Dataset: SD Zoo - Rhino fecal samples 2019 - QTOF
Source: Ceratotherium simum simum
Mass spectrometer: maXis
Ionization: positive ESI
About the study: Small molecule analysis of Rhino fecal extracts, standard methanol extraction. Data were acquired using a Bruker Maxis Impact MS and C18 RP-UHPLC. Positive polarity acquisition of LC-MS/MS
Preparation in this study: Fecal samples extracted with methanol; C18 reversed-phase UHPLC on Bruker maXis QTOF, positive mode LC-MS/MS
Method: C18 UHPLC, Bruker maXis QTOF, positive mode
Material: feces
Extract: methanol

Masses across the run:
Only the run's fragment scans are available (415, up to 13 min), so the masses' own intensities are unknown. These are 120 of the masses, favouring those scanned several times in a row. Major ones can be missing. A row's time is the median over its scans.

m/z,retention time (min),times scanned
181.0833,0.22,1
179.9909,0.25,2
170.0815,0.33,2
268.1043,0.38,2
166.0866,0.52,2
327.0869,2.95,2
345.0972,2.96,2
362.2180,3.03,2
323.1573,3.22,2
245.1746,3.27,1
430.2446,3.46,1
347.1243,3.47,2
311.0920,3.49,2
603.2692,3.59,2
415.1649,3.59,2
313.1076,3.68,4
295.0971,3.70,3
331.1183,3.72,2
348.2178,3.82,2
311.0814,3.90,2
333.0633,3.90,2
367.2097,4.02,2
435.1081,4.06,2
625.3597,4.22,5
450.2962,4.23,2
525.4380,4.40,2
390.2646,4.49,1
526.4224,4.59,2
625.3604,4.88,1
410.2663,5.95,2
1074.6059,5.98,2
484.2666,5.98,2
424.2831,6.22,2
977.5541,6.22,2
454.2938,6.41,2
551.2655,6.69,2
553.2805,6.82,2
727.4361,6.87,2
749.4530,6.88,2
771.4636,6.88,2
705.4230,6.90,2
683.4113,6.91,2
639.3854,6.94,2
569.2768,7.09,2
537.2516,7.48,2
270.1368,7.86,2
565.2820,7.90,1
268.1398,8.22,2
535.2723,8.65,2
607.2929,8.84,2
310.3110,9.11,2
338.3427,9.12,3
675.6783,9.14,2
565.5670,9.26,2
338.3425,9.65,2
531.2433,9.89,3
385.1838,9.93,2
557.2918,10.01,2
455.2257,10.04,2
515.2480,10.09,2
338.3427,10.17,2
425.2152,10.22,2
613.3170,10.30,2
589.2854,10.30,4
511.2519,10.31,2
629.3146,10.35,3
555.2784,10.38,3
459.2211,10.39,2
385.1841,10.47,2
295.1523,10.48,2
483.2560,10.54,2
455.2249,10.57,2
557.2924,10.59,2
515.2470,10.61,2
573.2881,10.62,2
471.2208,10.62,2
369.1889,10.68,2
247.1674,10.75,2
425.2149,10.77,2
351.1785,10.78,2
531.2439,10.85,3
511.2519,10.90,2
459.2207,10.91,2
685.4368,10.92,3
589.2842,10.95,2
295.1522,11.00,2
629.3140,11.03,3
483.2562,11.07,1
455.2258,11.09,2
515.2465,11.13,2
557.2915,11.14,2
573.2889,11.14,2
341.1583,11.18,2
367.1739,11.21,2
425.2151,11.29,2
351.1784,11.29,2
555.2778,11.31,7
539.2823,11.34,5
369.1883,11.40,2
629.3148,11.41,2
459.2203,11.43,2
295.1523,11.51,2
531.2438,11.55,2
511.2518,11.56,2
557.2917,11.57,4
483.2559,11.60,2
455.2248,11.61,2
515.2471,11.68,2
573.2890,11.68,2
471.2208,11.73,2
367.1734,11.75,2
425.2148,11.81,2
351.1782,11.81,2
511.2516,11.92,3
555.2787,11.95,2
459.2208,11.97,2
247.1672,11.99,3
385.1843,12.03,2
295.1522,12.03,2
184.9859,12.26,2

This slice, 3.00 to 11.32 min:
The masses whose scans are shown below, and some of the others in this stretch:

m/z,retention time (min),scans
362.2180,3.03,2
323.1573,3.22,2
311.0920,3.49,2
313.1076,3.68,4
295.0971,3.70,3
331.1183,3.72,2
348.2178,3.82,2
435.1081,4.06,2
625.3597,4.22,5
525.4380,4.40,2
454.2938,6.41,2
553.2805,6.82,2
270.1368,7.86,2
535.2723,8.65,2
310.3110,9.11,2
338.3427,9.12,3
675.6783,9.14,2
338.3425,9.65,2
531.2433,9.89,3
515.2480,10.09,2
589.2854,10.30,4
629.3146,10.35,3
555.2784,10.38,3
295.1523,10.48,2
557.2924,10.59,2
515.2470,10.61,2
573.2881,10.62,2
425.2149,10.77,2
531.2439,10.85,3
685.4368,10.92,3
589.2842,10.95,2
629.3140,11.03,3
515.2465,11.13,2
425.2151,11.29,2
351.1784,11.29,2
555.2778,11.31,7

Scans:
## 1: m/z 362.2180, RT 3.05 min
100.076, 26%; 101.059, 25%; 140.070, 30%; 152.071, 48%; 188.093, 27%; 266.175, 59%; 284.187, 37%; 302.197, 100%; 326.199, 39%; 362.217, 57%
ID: C17H32NO7+; most likely C17H31NO7 as [M+H]+. No structure assigned.
Peak assignments: 362.217 C17H32NO7+ precursor; 326.199 C17H28NO5+ (loss of 2 H2O); 302.197 C15H28NO5+ (loss of C2H4O2); 284.187 C15H26NO4+ (loss of C2H6O3); 266.175 C15H24NO3+; 188.093 C8H14NO4+ (loss of C9H18O3); 152.071 C8H10NO2+; 140.070 C7H10NO2+; 101.059 C5H9O2+; 100.076 C5H10NO+

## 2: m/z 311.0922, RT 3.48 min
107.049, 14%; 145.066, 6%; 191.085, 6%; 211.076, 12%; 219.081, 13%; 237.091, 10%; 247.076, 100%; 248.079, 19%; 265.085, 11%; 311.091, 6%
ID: C18H15O5+; most likely C18H14O5 as [M+H]+. No structure assigned.
Peak assignments: 311.091 C18H15O5+ precursor; 265.085 C17H13O3+ (loss of CH2O2); 247.076 C17H11O2+ (loss of CH2O2 + H2O); 237.091 C16H13O2+ (loss of C2H2O3); 219.081 C16H11O+ (loss of C2H4O4); 211.076 C14H11O2+ (loss of C4H4O3); 191.085 C15H11+ (loss of C3H4O5); 145.066 C10H9O+ (loss of C8H6O4); 107.049 C7H7O+

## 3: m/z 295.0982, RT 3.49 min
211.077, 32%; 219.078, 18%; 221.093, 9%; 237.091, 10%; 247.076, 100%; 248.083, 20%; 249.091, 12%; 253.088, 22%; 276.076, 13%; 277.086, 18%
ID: The ion is C18H15O4+.
Peak assignments: 277.086 C18H13O3+ (loss of H2O); 253.088 C16H13O3+ (loss of C2H2O); 249.091 C17H13O2+ (loss of CH2O2); 247.076 C17H11O2+ (loss of CH4O2); 237.091 C16H13O2+ (loss of C2H2O2); 211.077 C14H11O2+ (loss of C4H4O2)

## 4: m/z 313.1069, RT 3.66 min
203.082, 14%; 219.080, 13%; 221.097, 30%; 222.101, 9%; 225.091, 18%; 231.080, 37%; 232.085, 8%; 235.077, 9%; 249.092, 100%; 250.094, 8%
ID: C18H17O5+; most likely C18H16O5 as [M+H]+. No structure assigned.
Peak assignments: 249.092 C17H13O2+ (loss of CH2O2 + H2O); 235.077 C16H11O2+ (loss of C2H6O3); 231.080 C17H11O+; 225.091 C15H13O2+ (loss of C3H4O3); 221.097 C16H13O+ (loss of C2H4O4); 219.080 C16H11O+ (loss of C2H6O4)

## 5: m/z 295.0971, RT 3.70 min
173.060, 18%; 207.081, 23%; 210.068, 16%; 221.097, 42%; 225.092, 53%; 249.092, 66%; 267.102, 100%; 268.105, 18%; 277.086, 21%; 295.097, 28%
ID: The ion is C18H15O4+.
Peak assignments: 295.097 C18H15O4+ precursor; 277.086 C18H13O3+ (loss of H2O); 267.102 C17H15O3+ (loss of CO); 249.092 C17H13O2+ (loss of CH2O2); 225.092 C15H13O2+ (loss of C3H2O2); 221.097 C16H13O+ (loss of C2H2O3); 207.081 C15H11O+ (loss of C3H4O3); 173.060 C11H9O2+ (loss of C7H6O2)

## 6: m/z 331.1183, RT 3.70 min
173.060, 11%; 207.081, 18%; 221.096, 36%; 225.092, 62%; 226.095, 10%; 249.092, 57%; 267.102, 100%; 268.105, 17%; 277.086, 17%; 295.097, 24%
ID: C18H19O6+; most likely C18H18O6 as [M+H]+. No structure assigned.
Peak assignments: 295.097 C18H15O4+ (loss of 2 H2O); 277.086 C18H13O3+ (loss of 3 H2O); 267.102 C17H15O3+ (loss of CH2O2 + H2O); 249.092 C17H13O2+; 225.092 C15H13O2+ (loss of C3H6O4); 221.096 C16H13O+ (loss of C2H6O5); 207.081 C15H11O+ (loss of C3H8O5); 173.060 C11H9O2+ (loss of C7H10O4)

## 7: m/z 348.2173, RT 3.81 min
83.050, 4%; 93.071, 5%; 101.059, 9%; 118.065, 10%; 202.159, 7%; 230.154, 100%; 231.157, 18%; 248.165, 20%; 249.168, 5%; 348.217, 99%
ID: The ion is C20H30NO4+.
Peak assignments: 348.217 C20H30NO4+ precursor; 248.165 C15H22NO2+ (loss of C5H8O2); 230.154 C15H20NO+ (loss of C5H10O3); 202.159 C14H20N+ (loss of C6H10O4); 118.065 C8H8N+; 101.059 C5H9O2+; 93.071 C7H9+; 83.050 C5H7O+

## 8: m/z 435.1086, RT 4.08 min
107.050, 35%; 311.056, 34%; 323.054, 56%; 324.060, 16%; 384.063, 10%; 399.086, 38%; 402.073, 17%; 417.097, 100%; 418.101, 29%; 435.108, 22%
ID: C24H19O8+; most likely C24H18O8 as [M+H]+. No structure assigned.
Peak assignments: 435.108 C24H19O8+ precursor; 417.097 C24H17O7+ (loss of H2O); 399.086 C24H15O6+ (loss of 2 H2O); 323.054 C18H11O6+ (loss of C6H8O2); 311.056 C17H11O6+ (loss of C7H8O2); 107.050 C7H7O+

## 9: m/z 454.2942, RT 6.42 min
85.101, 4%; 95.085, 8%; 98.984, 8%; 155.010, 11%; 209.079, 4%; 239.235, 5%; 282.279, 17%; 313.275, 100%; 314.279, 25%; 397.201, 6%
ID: [M+H]+ of LPE 16:0, C21H44NO7P (rule-based lipid annotation).
Peak assignments: 313.275 C19H37O3+ (loss of C2H8NO4P); 282.279 C18H36NO+ (loss of C3H9O6P); 239.235 C16H31O+; 155.010 C3H8O5P+; 98.984 H4O4P+; 95.085 C7H11+; 85.101 C6H13+

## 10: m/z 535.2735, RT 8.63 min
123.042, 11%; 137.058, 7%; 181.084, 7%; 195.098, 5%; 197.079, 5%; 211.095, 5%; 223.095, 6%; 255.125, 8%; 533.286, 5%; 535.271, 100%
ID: Formula only (level 4): C28H37F3N4OS, [M+H]+.

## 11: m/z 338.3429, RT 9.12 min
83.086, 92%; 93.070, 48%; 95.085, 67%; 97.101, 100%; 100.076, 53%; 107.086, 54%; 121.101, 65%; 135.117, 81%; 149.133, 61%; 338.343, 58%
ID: The ion is C22H44NO+.
Peak assignments: 338.343 C22H44NO+ precursor; 149.133 C11H17+; 135.117 C10H15+; 121.101 C9H13+; 107.086 C8H11+; 100.076 C5H10NO+; 97.101 C7H13+; 95.085 C7H11+; 93.070 C7H9+; 83.086 C6H11+

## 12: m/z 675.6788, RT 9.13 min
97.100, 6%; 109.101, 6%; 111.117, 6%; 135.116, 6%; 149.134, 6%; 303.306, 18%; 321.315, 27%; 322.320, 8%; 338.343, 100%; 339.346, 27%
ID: The ion is C44H87N2O2+.
Peak assignments: 338.343 C22H44NO+; 321.315 C22H41O+; 303.306 C22H39+; 135.116 C10H15+; 111.117 C8H15+; 109.101 C8H13+; 97.100 C7H13+

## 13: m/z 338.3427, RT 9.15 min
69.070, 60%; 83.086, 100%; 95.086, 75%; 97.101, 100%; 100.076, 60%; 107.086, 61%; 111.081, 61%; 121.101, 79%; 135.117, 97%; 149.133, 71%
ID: C22H43NO, seen as [M+H]+: FA 22:1 amide.
Peak assignments: 149.133 C11H17+; 135.117 C10H15+; 121.101 C9H13+; 111.081 C7H11O+; 107.086 C8H11+; 100.076 C5H10NO+; 97.101 C7H13+; 95.086 C7H11+; 83.086 C6H11+; 69.070 C5H9+

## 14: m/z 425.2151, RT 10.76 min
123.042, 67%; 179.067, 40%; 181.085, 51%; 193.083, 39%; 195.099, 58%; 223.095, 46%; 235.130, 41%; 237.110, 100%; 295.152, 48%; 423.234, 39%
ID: C20H34NaO8+; most likely C20H34O8 as [M+Na]+. No structure assigned.
Peak assignments: 295.152 C14H24NaO5+ (loss of C6H10O3); 235.130 C12H20NaO3+ (loss of C8H14O5)

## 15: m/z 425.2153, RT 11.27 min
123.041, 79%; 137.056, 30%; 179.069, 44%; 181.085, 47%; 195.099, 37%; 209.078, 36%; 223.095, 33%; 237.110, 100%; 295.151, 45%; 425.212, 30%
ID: C20H34NaO8+; most likely C20H34O8 as [M+Na]+. No structure assigned.
Peak assignments: 425.212 C20H34NaO8+ precursor; 295.151 C14H24NaO5+ (loss of C6H10O3)

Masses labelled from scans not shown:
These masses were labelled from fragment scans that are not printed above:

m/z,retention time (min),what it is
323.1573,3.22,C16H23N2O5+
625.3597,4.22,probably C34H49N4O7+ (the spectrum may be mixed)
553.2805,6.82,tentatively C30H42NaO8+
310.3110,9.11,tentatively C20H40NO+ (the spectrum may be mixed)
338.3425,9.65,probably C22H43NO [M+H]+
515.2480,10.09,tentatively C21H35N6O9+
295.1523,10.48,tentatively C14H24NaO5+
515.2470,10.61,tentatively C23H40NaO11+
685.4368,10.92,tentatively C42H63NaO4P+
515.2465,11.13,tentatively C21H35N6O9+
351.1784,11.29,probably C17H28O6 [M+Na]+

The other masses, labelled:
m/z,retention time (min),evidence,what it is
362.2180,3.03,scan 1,probably C17H31NO7 [M+H]+
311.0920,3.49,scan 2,probably C18H14O5 [M+H]+
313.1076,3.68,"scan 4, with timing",probably [M+H-H2O]+ of the molecule that gives 331.1183 (C18H18O6)
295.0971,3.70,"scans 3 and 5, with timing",probably [M+H-2H2O]+ of the molecule that gives 331.1183 (C18H18O6)
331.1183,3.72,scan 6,probably C18H18O6 [M+H]+
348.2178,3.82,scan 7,C20H30NO4+
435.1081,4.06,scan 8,probably C24H18O8 [M+H]+
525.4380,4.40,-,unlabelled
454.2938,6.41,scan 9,"LPE 16:0, C21H44NO7P [M+H]+"
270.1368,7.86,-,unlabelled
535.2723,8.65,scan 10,probably C28H37F3N4OS [M+H]+
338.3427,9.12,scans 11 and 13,"putatively FA 22:1 amide, C22H43NO [M+H]+, usually a lab contaminant"
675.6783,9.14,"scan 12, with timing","probably [2M+H]+ of the molecule that gives 338.3427 (putatively FA 22:1 amide), usually a lab contaminant"
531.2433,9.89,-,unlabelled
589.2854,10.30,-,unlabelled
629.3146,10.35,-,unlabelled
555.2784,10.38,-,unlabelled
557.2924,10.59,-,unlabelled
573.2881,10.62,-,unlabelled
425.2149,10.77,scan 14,probably C20H34O8 [M+Na]+
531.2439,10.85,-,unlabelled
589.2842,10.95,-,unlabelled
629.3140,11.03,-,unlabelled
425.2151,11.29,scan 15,probably C20H34O8 [M+Na]+
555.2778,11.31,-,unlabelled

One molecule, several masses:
- At 3.72 min, 3 masses probably come from one molecule, C18H18O6: 331.1183 [M+H]+, 313.1076 [M+H-H2O]+ and 295.0971 [M+H-2H2O]+.
- At 9.12 min, 2 masses probably come from one molecule, putatively FA 22:1 amide (C22H43NO), usually a lab contaminant: 338.3427 [M+H]+ and 675.6783 [2M+H]+.